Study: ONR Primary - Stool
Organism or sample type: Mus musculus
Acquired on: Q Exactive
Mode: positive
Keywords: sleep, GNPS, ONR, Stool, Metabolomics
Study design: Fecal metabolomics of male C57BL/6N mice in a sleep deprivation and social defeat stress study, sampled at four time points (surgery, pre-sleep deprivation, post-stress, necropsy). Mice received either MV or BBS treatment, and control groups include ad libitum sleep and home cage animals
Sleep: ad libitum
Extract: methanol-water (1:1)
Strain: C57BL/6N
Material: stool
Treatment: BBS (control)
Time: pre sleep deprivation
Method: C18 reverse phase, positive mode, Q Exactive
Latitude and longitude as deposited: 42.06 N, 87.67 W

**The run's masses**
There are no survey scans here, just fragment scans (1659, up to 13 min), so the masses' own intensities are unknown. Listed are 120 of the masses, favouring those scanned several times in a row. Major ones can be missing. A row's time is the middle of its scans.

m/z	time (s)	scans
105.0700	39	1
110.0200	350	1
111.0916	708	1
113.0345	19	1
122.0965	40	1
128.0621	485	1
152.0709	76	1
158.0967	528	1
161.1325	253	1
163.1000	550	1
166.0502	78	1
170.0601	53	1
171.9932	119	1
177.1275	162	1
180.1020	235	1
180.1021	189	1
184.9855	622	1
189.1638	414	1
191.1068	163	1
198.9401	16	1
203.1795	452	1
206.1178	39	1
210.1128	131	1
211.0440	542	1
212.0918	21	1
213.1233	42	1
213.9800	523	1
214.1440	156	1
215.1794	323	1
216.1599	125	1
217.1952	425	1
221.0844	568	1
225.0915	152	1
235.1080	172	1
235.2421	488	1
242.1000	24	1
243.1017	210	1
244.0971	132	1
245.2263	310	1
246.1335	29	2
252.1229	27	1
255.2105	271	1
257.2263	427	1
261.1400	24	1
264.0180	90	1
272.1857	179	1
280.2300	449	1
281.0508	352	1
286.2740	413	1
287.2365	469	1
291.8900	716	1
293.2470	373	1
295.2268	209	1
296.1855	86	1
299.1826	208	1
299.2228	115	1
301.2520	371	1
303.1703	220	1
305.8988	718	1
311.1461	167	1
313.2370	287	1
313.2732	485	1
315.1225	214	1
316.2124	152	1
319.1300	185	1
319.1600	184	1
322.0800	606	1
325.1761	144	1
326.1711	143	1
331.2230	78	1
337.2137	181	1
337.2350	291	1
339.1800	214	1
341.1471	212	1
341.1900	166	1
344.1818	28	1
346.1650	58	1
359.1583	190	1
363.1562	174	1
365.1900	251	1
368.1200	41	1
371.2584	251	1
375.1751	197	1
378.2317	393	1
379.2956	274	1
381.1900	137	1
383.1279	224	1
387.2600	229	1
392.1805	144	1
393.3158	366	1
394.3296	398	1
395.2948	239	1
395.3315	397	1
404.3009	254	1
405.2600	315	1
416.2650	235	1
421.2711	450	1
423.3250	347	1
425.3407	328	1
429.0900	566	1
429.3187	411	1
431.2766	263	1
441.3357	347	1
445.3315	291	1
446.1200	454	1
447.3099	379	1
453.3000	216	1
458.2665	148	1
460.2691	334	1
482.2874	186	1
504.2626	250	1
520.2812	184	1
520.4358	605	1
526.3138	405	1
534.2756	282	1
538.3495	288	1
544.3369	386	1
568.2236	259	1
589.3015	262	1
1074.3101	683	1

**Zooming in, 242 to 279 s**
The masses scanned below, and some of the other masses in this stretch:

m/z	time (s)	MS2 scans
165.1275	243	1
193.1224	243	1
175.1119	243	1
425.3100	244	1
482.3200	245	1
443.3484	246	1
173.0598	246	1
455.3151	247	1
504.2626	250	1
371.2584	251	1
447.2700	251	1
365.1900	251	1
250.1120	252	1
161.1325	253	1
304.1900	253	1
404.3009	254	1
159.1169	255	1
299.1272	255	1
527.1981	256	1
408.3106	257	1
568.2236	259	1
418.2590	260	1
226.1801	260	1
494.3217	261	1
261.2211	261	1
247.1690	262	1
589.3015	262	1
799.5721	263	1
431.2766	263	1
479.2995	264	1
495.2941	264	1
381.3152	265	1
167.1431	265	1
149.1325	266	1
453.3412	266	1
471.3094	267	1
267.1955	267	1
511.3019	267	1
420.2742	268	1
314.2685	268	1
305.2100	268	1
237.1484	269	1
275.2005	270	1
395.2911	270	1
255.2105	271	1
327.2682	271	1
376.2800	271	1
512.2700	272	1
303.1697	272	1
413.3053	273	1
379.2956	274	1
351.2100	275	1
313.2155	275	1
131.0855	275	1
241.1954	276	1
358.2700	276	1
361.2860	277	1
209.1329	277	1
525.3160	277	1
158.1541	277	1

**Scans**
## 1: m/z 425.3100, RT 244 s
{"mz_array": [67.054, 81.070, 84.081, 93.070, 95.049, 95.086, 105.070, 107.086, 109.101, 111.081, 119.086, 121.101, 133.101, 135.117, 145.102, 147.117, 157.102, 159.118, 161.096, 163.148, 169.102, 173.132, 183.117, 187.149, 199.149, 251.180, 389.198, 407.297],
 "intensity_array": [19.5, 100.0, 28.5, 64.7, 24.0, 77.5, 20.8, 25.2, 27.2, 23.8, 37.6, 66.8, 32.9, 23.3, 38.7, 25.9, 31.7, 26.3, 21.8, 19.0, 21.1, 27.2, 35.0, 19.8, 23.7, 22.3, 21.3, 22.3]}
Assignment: Low-mass fragments fit 173.132 C13H17+, 169.102 C13H13+, 163.148 C12H19+, 147.117 C11H15+, 145.102 C11H13+, 135.117 C10H15+, 133.101 C10H13+, 121.101 C9H13+, 119.086 C9H11+, 111.081 C7H11O+, 109.101 C8H13+, 107.086 C8H11+, 105.070 C8H9+, 95.086 C7H11+, 95.049 C6H7O+, 93.070 C7H9+, 84.081 C5H10N+, 81.070 C6H9+, 67.054 C5H7+. Commonly read as 84.081 (lysine or pipecolate immonium), though other structures fit.

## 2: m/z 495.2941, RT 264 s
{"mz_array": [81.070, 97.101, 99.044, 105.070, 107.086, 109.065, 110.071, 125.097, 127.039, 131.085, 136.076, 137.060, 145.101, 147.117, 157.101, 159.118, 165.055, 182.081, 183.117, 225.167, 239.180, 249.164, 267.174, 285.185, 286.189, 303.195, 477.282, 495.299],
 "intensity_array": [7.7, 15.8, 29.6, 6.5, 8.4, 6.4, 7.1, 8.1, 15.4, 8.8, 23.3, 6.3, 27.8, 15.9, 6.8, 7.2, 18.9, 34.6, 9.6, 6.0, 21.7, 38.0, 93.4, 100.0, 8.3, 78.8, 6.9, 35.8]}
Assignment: Likely formula C27H42O8 ([M+H]+, ion C27H43O8+). Estimated probability 0.82. Likely class: Steroids and steroid derivatives. This scan alone may not settle the call.
Annotated peaks:
  81.070 C6H9+
  97.101 C7H13+
  99.044 C5H7O2+
  105.070 C8H9+
  107.086 C8H11+
  109.065 C7H9O+
  125.097 C8H13O+
  127.039 C6H7O3+
  131.085 C10H11+
  137.060 C8H9O2+
  145.101 C11H13+
  147.117 C11H15+
  157.101 C12H13+
  159.118 C12H15+
  165.055 C9H9O3+
  183.117 C14H15+
  239.180 C18H23+
  249.164 C19H21+
  267.174 C19H23O+
  285.185 C19H25O2+
  303.195 C19H27O3+ (C8H16O5 lost)
  495.299 precursor

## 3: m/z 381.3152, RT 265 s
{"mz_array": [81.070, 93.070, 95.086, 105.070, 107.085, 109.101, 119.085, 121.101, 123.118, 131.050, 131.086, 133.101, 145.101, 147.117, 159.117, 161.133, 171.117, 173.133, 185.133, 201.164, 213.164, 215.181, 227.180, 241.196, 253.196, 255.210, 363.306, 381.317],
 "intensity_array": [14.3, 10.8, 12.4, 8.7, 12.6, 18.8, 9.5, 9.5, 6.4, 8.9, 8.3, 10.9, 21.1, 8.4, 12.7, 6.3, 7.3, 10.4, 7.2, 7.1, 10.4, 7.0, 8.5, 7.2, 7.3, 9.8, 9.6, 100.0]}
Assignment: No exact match. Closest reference: 24-oxocholesterol (LMST01010133), CC(C)C(=O)CCC(C)C1CCC2C3CC=C4CC(O)CCC4(C)C3CCC12C ([M+H-H2O]+ 383.3308), shifted by -2.0157 (-H2). Ion formula C27H41O+. Treat the relationship as a lead only.
Annotated peaks:
  81.070 C6H9+
  93.070 C7H9+
  95.086 C7H11+
  105.070 C8H9+
  107.085 C8H11+
  109.101 C8H13+
  119.085 C9H11+
  121.101 C9H13+
  123.118 C9H15+
  131.086 C10H11+
  133.101 C10H13+
  145.101 C11H13+
  147.117 C11H15+
  159.117 C12H15+
  161.133 C12H17+
  171.117 C13H15+
  173.133 C13H17+
  185.133 C14H17+ (C13H24O lost)
  201.164 C15H21+ (C12H20O lost)
  213.164 C16H21+ (C11H20O lost)
  227.180 C17H23+ (C10H18O lost)
  241.196 C18H25+ (C9H16O lost)
  253.196 C19H25+ (C8H16O lost)
  255.210 C19H27+ (C8H14O lost)
  363.306 C27H39+ (H2O lost)
  381.317 precursor

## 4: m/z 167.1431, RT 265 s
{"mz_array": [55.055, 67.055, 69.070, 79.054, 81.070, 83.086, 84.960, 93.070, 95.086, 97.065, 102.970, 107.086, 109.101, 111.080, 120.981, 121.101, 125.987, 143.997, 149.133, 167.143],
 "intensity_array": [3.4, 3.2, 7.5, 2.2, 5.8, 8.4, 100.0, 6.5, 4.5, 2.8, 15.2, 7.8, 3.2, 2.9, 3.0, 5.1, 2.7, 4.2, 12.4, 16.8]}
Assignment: The ion is C11H19O+. Some main peaks are unassigned, so the spectrum may be mixed.

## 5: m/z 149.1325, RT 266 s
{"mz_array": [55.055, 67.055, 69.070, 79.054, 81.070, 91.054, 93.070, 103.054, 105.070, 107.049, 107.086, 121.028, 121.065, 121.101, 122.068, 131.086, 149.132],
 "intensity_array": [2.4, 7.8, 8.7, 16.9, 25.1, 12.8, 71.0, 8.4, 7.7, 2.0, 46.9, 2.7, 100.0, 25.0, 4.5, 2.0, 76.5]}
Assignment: The ion is C11H17+. Estimated probability 1.00.
Annotated peaks:
  67.055 C5H7+ (C6H10 lost)
  69.070 C5H9+ (C6H8 lost)
  79.054 C6H7+ (C5H10 lost)
  81.070 C6H9+ (C5H8 lost)
  91.054 C7H7+ (C4H10 lost)
  93.070 C7H9+ (C4H8 lost)
  105.070 C8H9+ (C3H8 lost)
  107.086 C8H11+ (C3H6 lost)
  121.101 C9H13+ (C2H4 lost)
  149.132 precursor

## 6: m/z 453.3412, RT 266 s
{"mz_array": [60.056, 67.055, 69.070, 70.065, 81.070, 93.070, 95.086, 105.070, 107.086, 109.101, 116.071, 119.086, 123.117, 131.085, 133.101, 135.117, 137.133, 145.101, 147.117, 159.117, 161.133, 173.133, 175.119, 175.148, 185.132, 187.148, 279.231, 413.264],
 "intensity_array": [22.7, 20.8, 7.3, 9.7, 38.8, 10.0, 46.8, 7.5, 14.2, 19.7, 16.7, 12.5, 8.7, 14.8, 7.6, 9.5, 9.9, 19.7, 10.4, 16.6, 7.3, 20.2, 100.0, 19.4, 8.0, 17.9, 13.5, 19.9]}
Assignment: Low-mass fragments fit 173.133 C13H17+, 161.133 C12H17+, 159.117 C12H15+, 147.117 C11H15+, 145.101 C11H13+, 137.133 C10H17+, 135.117 C10H15+, 133.101 C10H13+, 131.085 C10H11+, 123.117 C9H15+, 119.086 C9H11+, 116.071 C5H10NO2+, 109.101 C8H13+, 107.086 C8H11+, 105.070 C8H9+, 95.086 C7H11+, 93.070 C7H9+, 81.070 C6H9+, 70.065 C4H8N+, 69.070 C5H9+, 67.055 C5H7+.

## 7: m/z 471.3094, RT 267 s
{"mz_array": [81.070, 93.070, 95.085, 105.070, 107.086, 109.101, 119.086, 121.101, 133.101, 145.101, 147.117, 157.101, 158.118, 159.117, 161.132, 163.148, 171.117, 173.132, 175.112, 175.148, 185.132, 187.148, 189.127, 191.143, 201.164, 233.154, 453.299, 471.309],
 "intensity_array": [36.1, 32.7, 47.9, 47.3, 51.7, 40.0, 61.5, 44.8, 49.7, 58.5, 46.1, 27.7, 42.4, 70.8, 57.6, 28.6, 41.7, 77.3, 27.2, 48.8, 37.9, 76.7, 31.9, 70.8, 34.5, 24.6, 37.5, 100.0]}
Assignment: The ion is C29H43O5+. Estimated probability 1.00.
Annotated peaks:
  81.070 C6H9+
  93.070 C7H9+
  95.085 C7H11+
  105.070 C8H9+
  107.086 C8H11+
  109.101 C8H13+
  119.086 C9H11+
  121.101 C9H13+
  133.101 C10H13+
  145.101 C11H13+
  147.117 C11H15+
  157.101 C12H13+
  159.117 C12H15+
  161.132 C12H17+
  163.148 C12H19+
  171.117 C13H15+
  173.132 C13H17+
  175.112 C12H15O+
  175.148 C13H19+
  185.132 C14H17+
  187.148 C14H19+
  189.127 C13H17O+
  191.143 C13H19O+
  201.164 C15H21+
  233.154 C15H21O2+
  453.299 C29H41O4+ (H2O lost)
  471.309 precursor

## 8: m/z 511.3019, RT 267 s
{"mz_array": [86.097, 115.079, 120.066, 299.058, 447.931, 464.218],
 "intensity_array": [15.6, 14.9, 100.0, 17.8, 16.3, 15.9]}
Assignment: Low-mass fragments fit 120.066 C4H10NO3+, 86.097 C5H12N+. Commonly read as 86.097 (leucine or isoleucine immonium), though other structures fit.

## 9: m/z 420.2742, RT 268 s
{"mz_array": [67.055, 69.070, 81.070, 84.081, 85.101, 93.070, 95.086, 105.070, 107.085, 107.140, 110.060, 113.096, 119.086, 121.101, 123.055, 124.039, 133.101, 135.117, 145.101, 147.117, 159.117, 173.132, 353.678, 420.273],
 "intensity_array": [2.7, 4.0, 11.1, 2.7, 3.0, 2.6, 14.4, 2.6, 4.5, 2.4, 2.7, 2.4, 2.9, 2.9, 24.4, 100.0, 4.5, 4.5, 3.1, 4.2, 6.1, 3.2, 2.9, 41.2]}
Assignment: Formula candidates: C24H38NO5+ 0.75. Under C24H38NO5+: fragment formulas: 159.117 C12H15+, 147.117 C11H15+, 135.117 C10H15+, 133.101 C10H13+, 107.085 C8H11+, 95.086 C7H11+, 81.070 C6H9+.

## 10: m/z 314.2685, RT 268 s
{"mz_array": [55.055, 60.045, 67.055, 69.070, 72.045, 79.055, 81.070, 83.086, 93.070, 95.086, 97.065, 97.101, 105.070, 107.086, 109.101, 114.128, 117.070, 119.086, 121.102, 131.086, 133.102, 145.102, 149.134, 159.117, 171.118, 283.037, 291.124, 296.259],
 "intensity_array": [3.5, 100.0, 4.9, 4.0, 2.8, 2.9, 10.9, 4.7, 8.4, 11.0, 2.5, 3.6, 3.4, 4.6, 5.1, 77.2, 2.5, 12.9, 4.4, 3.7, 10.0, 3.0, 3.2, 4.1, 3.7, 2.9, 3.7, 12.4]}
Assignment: The ion is C18H36NO3+. Estimated probability 0.99.
Structure candidates for C18H35NO3 [M+H]+, most likely first:
  10% 12-[5-hydroxy-6-(hydroxymethyl)piperidin-2-yl]dodecan-2-one, CC(=O)CCCCCCCCCCC1CCC(O)C(CO)N1
  7% Prosopinine, CCC(=O)CCCCCCCCCC1CCC(O)C(CO)N1
  83% not listed
Annotated peaks:
  60.045 C2H6NO+
  67.055 C5H7+
  69.070 C5H9+
  81.070 C6H9+
  83.086 C6H11+
  93.070 C7H9+
  95.086 C7H11+
  107.086 C8H11+
  109.101 C8H13+
  114.128 C7H16N+
  119.086 C9H11+
  121.102 C9H13+
  133.102 C10H13+
  159.117 C12H15+
  296.259 C18H34NO2+ (H2O lost)

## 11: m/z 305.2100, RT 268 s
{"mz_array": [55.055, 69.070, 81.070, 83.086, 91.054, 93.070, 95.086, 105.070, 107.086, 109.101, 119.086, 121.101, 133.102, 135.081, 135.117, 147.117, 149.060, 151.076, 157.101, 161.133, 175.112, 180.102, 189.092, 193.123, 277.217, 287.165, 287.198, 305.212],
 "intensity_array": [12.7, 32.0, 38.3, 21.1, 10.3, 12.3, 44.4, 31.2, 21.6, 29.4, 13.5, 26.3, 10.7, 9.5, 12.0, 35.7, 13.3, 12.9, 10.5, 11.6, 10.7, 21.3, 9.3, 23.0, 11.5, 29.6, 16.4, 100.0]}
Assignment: Ion formula probably C19H29O3+. Estimated probability 0.84.
Structure candidates for C19H28O3 [M+H]+, most likely first:
  10% 11-Ketoandrosterone, CC12CC(=O)C3C(CCC4CC(O)CCC43C)C1CCC2=O
  3% 4,5-Epoxy-17beta-hydroxy-5-androstan-3-one, CC12CCC3C(CCC45OC4C(=O)CCC35C)C1CCC2O
  87% not listed
Annotated peaks:
  55.055 C4H7+
  69.070 C5H9+
  81.070 C6H9+
  83.086 C6H11+
  91.054 C7H7+
  93.070 C7H9+
  95.086 C7H11+
  105.070 C8H9+
  107.086 C8H11+ (C11H18O3 lost)
  109.101 C8H13+ (C11H16O3 lost)
  119.086 C9H11+ (C10H18O3 lost)
  121.101 C9H13+ (C10H16O3 lost)
  133.102 C10H13+ (C9H16O3 lost)
  135.081 C9H11O+ (C10H18O2 lost)
  135.117 C10H15+ (C9H14O3 lost)
  147.117 C11H15+ (C8H14O3 lost)
  149.060 C9H9O2+ (C10H20O lost)
  151.076 C9H11O2+ (C10H18O lost)
  157.101 C12H13+ (C7H16O3 lost)
  161.133 C12H17+ (C7H12O3 lost)
  175.112 C12H15O+ (C7H14O2 lost)
  189.092 C12H13O2+ (C7H16O lost)
  193.123 C12H17O2+ (C7H12O lost)
  277.217 C18H29O2+ (CO lost)
  305.212 precursor

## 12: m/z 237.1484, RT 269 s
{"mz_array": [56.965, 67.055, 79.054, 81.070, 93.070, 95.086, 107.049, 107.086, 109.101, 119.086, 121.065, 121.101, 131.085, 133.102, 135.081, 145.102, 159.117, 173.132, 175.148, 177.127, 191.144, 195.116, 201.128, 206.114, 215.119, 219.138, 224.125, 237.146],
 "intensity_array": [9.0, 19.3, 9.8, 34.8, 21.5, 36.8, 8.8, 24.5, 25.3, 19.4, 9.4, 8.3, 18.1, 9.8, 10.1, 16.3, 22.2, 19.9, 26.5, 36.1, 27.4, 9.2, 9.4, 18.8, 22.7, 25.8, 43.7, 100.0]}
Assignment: Losses from the precursor: H2O to 219.138, CH2O2 to 191.144, C2H4O2 to 177.127, CH2O2 + H2O to 173.132. Low-mass fragments fit 173.132 C13H17+, 159.117 C12H15+, 145.102 C11H13+, 135.081 C9H11O+, 133.102 C10H13+, 131.085 C10H11+, 121.101 C9H13+, 119.086 C9H11+, 109.101 C8H13+, 107.086 C8H11+, 95.086 C7H11+, 93.070 C7H9+, 81.070 C6H9+, 79.054 C6H7+, 67.055 C5H7+.

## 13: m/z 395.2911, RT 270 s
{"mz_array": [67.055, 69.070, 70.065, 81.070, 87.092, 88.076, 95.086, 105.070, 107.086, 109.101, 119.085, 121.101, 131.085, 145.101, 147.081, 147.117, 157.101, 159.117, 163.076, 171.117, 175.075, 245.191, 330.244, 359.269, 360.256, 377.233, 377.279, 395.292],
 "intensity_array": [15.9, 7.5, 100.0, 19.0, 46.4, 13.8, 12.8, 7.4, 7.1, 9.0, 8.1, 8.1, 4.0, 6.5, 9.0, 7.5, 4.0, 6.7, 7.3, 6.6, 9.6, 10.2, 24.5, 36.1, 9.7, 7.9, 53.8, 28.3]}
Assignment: The ion is C22H39N2O4+. Estimated probability 0.99.
Annotated peaks:
  67.055 C5H7+
  69.070 C5H9+
  70.065 C4H8N+
  81.070 C6H9+
  87.092 C4H11N2+
  88.076 C4H10NO+
  95.086 C7H11+
  105.070 C8H9+
  107.086 C8H11+
  109.101 C8H13+
  119.085 C9H11+
  121.101 C9H13+
  145.101 C11H13+
  147.081 C10H11O+
  147.117 C11H15+
  157.101 C12H13+
  159.117 C12H15+
  163.076 C10H11O2+
  171.117 C13H15+
  175.075 C11H11O2+
  245.191 C17H25O+ (C5H14N2O3 lost)
  330.244 C21H32NO2+
  359.269 C22H35N2O2+ (2 H2O lost)
  377.279 C22H37N2O3+ (H2O lost)
  395.292 precursor

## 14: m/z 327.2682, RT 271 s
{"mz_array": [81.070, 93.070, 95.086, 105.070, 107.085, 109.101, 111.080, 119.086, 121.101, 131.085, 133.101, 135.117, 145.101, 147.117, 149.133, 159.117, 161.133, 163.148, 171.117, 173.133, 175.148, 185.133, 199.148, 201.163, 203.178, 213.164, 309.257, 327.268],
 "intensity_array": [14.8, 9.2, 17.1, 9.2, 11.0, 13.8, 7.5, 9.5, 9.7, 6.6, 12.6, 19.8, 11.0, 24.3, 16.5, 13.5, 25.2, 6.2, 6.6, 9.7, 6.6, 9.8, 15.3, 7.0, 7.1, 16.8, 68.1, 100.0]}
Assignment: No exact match. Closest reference: Lithocholic acid, CC(CCC(=O)O)C1CCC2C3CCC4CC(O)CCC4(C)C3CCC12C ([M+H-2H2O]+ 341.2839), shifted by -14.0157 (-CH2). Ion formula C23H35O+. The formula is firmer than the structure.
Annotated peaks:
  81.070 C6H9+
  93.070 C7H9+
  95.086 C7H11+
  105.070 C8H9+
  107.085 C8H11+
  109.101 C8H13+
  119.086 C9H11+
  121.101 C9H13+
  131.085 C10H11+ (C13H24O lost)
  133.101 C10H13+ (C13H22O lost)
  135.117 C10H15+ (C13H20O lost)
  145.101 C11H13+ (C12H22O lost)
  147.117 C11H15+ (C12H20O lost)
  149.133 C11H17+ (C12H18O lost)
  159.117 C12H15+ (C11H20O lost)
  161.133 C12H17+ (C11H18O lost)
  163.148 C12H19+ (C11H16O lost)
  171.117 C13H15+ (C10H20O lost)
  173.133 C13H17+ (C10H18O lost)
  175.148 C13H19+ (C10H16O lost)
  185.133 C14H17+ (C9H18O lost)
  199.148 C15H19+ (C8H16O lost)
  201.163 C15H21+ (C8H14O lost)
  213.164 C16H21+ (C7H14O lost)
  309.257 C23H33+ (H2O lost)
  327.268 precursor

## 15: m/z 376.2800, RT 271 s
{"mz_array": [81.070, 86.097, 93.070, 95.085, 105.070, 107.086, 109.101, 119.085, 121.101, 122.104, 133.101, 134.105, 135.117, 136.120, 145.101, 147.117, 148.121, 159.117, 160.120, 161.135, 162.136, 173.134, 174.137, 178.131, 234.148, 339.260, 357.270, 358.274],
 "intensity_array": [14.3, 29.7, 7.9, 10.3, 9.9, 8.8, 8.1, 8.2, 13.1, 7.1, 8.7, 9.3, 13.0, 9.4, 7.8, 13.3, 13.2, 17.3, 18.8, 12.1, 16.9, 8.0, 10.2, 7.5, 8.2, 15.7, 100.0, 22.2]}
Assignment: Low-mass fragments fit 159.117 C12H15+, 147.117 C11H15+, 145.101 C11H13+, 135.117 C10H15+, 133.101 C10H13+, 121.101 C9H13+, 119.085 C9H11+, 109.101 C8H13+, 107.086 C8H11+, 105.070 C8H9+, 95.085 C7H11+, 93.070 C7H9+, 86.097 C5H12N+, 81.070 C6H9+. Commonly read as 86.097 (leucine or isoleucine immonium), though other structures fit.

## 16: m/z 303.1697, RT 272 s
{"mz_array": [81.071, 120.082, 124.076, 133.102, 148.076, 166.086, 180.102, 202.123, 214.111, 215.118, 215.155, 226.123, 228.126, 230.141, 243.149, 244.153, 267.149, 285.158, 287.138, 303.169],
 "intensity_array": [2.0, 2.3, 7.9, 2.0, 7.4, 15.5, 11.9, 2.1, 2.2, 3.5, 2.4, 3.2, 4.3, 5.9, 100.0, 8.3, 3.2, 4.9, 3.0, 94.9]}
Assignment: Tentatively CCC1=C(C)C(=O)NC1=Cc1[nH]c(C)c(CCC(=O)O)c1C or a related isomer (C17H22N2O3, [M+H]+). Estimated probability 0.52.
Structure candidates for C17H22N2O3 [M+H]+, most likely first:
  29% CCC1=C(C)C(=O)NC1=Cc1[nH]c(C)c(CCC(=O)O)c1C
  5% CCC1=C(CC)C(=Cc2[nH]cc(CCC(=O)O)c2C)NC1=O
  4% CCC1=C(C)C(=O)NC1=Cc1cc(C)c(CCCC(=O)O)[nH]1
  62% not listed
Annotated peaks:
  124.076 C7H10NO+ (C10H13NO2 lost)
  148.076 C9H10NO+ (C8H13NO2 lost)
  166.086 C9H12NO2+ (C8H11NO lost)
  180.102 C10H14NO2+ (C7H9NO lost)
  243.149 C15H19N2O+ (C2H4O2 lost)
  303.169 precursor

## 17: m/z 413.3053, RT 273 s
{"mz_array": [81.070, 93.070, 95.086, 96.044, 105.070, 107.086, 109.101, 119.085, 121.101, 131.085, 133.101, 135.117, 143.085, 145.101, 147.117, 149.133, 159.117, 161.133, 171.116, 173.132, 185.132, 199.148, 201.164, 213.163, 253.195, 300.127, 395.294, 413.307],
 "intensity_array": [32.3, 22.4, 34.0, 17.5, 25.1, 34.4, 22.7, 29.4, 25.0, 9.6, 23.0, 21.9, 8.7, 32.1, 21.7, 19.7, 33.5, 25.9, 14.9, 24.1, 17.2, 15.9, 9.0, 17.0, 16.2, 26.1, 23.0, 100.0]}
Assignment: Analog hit: 9-acetyl-17-hydroxy-10,14-dimethyl-20-oxahexacyclo[11.9.0.0<2,10>.0<4,9>.0<14, 19>.0<19,21>]docosane | CC(=O)C12CCCCC1CC1C3CC4OC45CC(O)CCC5(C)C3CCC12C | [M+H-H2O]+ | delta +44.0262 | +C2H4O. That gives C27H41O3+. Treat the relationship as a lead only.
Annotated peaks:
  81.070 C6H9+
  93.070 C7H9+
  95.086 C7H11+
  105.070 C8H9+
  107.086 C8H11+
  109.101 C8H13+
  119.085 C9H11+
  121.101 C9H13+
  131.085 C10H11+
  133.101 C10H13+
  135.117 C10H15+
  143.085 C11H11+
  145.101 C11H13+
  147.117 C11H15+
  149.133 C11H17+
  159.117 C12H15+
  161.133 C12H17+
  171.116 C13H15+
  173.132 C13H17+
  185.132 C14H17+
  199.148 C15H19+
  201.164 C15H21+
  213.163 C16H21+
  395.294 C27H39O2+ (H2O lost)
  413.307 precursor

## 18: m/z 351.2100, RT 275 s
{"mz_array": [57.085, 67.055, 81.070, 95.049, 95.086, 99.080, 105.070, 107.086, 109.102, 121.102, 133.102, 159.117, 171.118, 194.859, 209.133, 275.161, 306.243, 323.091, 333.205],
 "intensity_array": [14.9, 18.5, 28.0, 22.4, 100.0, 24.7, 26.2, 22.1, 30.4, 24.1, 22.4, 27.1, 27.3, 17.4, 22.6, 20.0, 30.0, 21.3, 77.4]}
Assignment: Low-mass fragments fit 171.118 C13H15+, 159.117 C12H15+, 133.102 C10H13+, 121.102 C9H13+, 109.102 C8H13+, 107.086 C8H11+, 105.070 C8H9+, 99.080 C6H11O+, 95.086 C7H11+, 95.049 C6H7O+, 81.070 C6H9+, 67.055 C5H7+.

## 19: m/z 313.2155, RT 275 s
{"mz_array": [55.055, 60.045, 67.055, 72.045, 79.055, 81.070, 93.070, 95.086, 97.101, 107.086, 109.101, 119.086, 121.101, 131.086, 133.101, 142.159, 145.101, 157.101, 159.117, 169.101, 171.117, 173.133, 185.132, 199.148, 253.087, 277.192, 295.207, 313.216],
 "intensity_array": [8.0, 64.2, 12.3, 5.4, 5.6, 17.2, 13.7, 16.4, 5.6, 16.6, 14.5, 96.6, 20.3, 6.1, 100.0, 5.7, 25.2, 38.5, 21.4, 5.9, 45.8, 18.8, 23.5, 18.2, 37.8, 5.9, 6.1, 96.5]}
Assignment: Ion formula probably C21H29O2+. Estimated probability 0.81.
Annotated peaks:
  55.055 C4H7+
  67.055 C5H7+
  79.055 C6H7+
  81.070 C6H9+
  93.070 C7H9+
  95.086 C7H11+
  97.101 C7H13+
  107.086 C8H11+
  109.101 C8H13+
  119.086 C9H11+ (C12H18O2 lost)
  121.101 C9H13+ (C12H16O2 lost)
  131.086 C10H11+ (C11H18O2 lost)
  133.101 C10H13+ (C11H16O2 lost)
  145.101 C11H13+ (C10H16O2 lost)
  157.101 C12H13+ (C9H16O2 lost)
  159.117 C12H15+ (C9H14O2 lost)
  169.101 C13H13+ (C8H16O2 lost)
  171.117 C13H15+ (C8H14O2 lost)
  173.133 C13H17+ (C8H12O2 lost)
  185.132 C14H17+ (C7H12O2 lost)
  199.148 C15H19+ (C6H10O2 lost)
  295.207 C21H27O+ (H2O lost)
  313.216 precursor

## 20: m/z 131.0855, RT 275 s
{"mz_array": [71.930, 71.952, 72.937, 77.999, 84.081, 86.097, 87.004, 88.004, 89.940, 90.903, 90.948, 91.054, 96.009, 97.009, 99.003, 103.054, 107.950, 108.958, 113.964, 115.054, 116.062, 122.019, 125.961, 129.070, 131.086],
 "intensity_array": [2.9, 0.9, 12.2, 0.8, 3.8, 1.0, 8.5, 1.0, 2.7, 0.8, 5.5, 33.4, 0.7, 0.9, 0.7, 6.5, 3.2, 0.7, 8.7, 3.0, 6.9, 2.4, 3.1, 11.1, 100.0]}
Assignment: Losses from the precursor: C2H4 to 103.054. Low-mass fragments fit 129.070 C10H9+, 115.054 C9H7+, 103.054 C8H7+, 91.054 C7H7+. Commonly read as 91.054 (benzyl or tropylium), though other structures fit.

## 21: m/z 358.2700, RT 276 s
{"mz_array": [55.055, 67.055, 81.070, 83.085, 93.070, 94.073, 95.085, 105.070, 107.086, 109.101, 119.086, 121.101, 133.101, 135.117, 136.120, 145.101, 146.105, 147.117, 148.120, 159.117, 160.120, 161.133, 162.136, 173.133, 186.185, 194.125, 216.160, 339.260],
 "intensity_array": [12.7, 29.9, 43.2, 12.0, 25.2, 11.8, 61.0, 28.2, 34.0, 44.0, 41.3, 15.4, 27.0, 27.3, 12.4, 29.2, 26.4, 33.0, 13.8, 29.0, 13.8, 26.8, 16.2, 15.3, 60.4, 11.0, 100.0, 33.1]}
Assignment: Low-mass fragments fit 161.133 C12H17+, 147.117 C11H15+, 145.101 C11H13+, 135.117 C10H15+, 133.101 C10H13+, 121.101 C9H13+, 119.086 C9H11+, 109.101 C8H13+, 107.086 C8H11+, 105.070 C8H9+, 95.085 C7H11+, 93.070 C7H9+, 83.085 C6H11+, 81.070 C6H9+, 67.055 C5H7+, 55.055 C4H7+. Formula candidates: C18H36N3O4+ 0.48.

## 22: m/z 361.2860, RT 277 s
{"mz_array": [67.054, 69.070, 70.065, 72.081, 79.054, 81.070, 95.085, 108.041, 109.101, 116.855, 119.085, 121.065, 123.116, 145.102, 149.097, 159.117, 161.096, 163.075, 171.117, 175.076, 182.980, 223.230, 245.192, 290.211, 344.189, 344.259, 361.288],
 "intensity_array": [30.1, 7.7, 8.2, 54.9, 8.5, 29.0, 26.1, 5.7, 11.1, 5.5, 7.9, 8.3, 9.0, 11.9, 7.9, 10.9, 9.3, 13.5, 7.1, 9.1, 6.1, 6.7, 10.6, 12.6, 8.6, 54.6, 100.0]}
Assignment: Losses from the precursor: NH3 to 344.259. Formula candidates: C22H37N2O2+ 0.78. Top candidate: [M+H]+ of C22H36N2O2. Under C22H37N2O2+: fragment formulas: 344.259 C22H34NO2+, 290.211 C18H28NO2+, 175.076 C11H11O2+, 171.117 C13H15+, 163.075 C10H11O2+, 161.096 C11H13O+, 159.117 C12H15+, 149.097 C10H13O+, 145.102 C11H13+, 123.116 C9H15+, 121.065 C8H9O+, 119.085 C9H11+, 109.101 C8H13+, 95.085 C7H11+, 81.070 C6H9+, 79.054 C6H7+, 72.081 C4H10N+, 70.065 C4H8N+, 69.070 C5H9+, 67.054 C5H7+. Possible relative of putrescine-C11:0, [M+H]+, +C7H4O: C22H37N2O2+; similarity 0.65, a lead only.

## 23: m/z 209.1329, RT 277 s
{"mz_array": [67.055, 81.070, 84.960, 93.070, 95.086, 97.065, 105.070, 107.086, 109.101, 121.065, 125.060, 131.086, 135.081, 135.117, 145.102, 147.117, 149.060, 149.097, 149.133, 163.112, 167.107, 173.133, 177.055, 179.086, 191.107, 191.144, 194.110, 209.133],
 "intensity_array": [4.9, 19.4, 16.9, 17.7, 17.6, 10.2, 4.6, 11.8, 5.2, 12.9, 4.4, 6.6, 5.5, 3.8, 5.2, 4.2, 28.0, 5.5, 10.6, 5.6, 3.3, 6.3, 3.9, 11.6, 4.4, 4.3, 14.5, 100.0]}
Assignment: Ion formula probably C16H17+.

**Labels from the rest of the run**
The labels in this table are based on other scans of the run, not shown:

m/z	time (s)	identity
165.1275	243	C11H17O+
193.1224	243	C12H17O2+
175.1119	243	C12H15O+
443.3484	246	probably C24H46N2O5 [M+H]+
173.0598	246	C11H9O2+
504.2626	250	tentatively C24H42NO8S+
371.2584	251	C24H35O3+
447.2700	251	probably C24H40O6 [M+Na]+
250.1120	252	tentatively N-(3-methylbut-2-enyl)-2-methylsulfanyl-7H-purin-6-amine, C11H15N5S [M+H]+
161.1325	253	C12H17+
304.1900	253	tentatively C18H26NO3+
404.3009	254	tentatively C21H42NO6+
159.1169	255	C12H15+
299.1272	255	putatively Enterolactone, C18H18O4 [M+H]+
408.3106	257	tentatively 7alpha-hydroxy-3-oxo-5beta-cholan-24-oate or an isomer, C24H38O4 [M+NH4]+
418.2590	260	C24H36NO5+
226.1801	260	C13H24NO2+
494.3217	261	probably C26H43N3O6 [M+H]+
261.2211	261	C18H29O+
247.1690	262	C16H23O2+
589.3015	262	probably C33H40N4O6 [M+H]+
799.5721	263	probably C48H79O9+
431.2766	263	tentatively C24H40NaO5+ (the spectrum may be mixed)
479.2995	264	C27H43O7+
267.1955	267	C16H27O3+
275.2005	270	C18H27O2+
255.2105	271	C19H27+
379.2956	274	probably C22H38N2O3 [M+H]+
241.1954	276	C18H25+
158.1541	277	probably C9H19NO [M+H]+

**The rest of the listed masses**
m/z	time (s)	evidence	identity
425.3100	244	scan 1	unassigned
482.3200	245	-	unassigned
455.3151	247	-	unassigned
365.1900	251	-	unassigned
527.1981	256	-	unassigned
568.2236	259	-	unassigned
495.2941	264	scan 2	probably C27H42O8 [M+H]+
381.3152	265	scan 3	C27H41O+
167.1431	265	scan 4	probably C11H19O+ (the spectrum may be mixed)
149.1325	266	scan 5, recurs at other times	C11H17+ (perhaps background, or a peak's tail)
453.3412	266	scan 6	unassigned
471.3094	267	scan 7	C29H43O5+
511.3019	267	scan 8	unassigned
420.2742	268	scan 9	unassigned
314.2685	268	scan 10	C18H36NO3+
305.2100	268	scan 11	tentatively C19H29O3+
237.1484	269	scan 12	unassigned
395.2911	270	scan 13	C22H39N2O4+
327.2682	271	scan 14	C23H35O+
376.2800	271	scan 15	unassigned
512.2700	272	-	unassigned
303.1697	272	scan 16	tentatively CCC1=C(C)C(=O)NC1=Cc1[nH]c(C)c(CCC(=O)O)c1C or an isomer, C17H22N2O3 [M+H]+
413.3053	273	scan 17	C27H41O3+
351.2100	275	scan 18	unassigned
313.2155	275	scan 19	tentatively C21H29O2+
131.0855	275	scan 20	unassigned
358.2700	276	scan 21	unassigned
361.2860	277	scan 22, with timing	probably [M+H-H2O]+ of the molecule that gives 379.2956 (C22H38N2O3)
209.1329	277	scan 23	tentatively C16H17+
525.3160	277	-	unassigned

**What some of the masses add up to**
- At 274 s, 2 masses probably come from one molecule, C22H38N2O3: 379.2956 [M+H]+ and 361.2860 [M+H-H2O]+.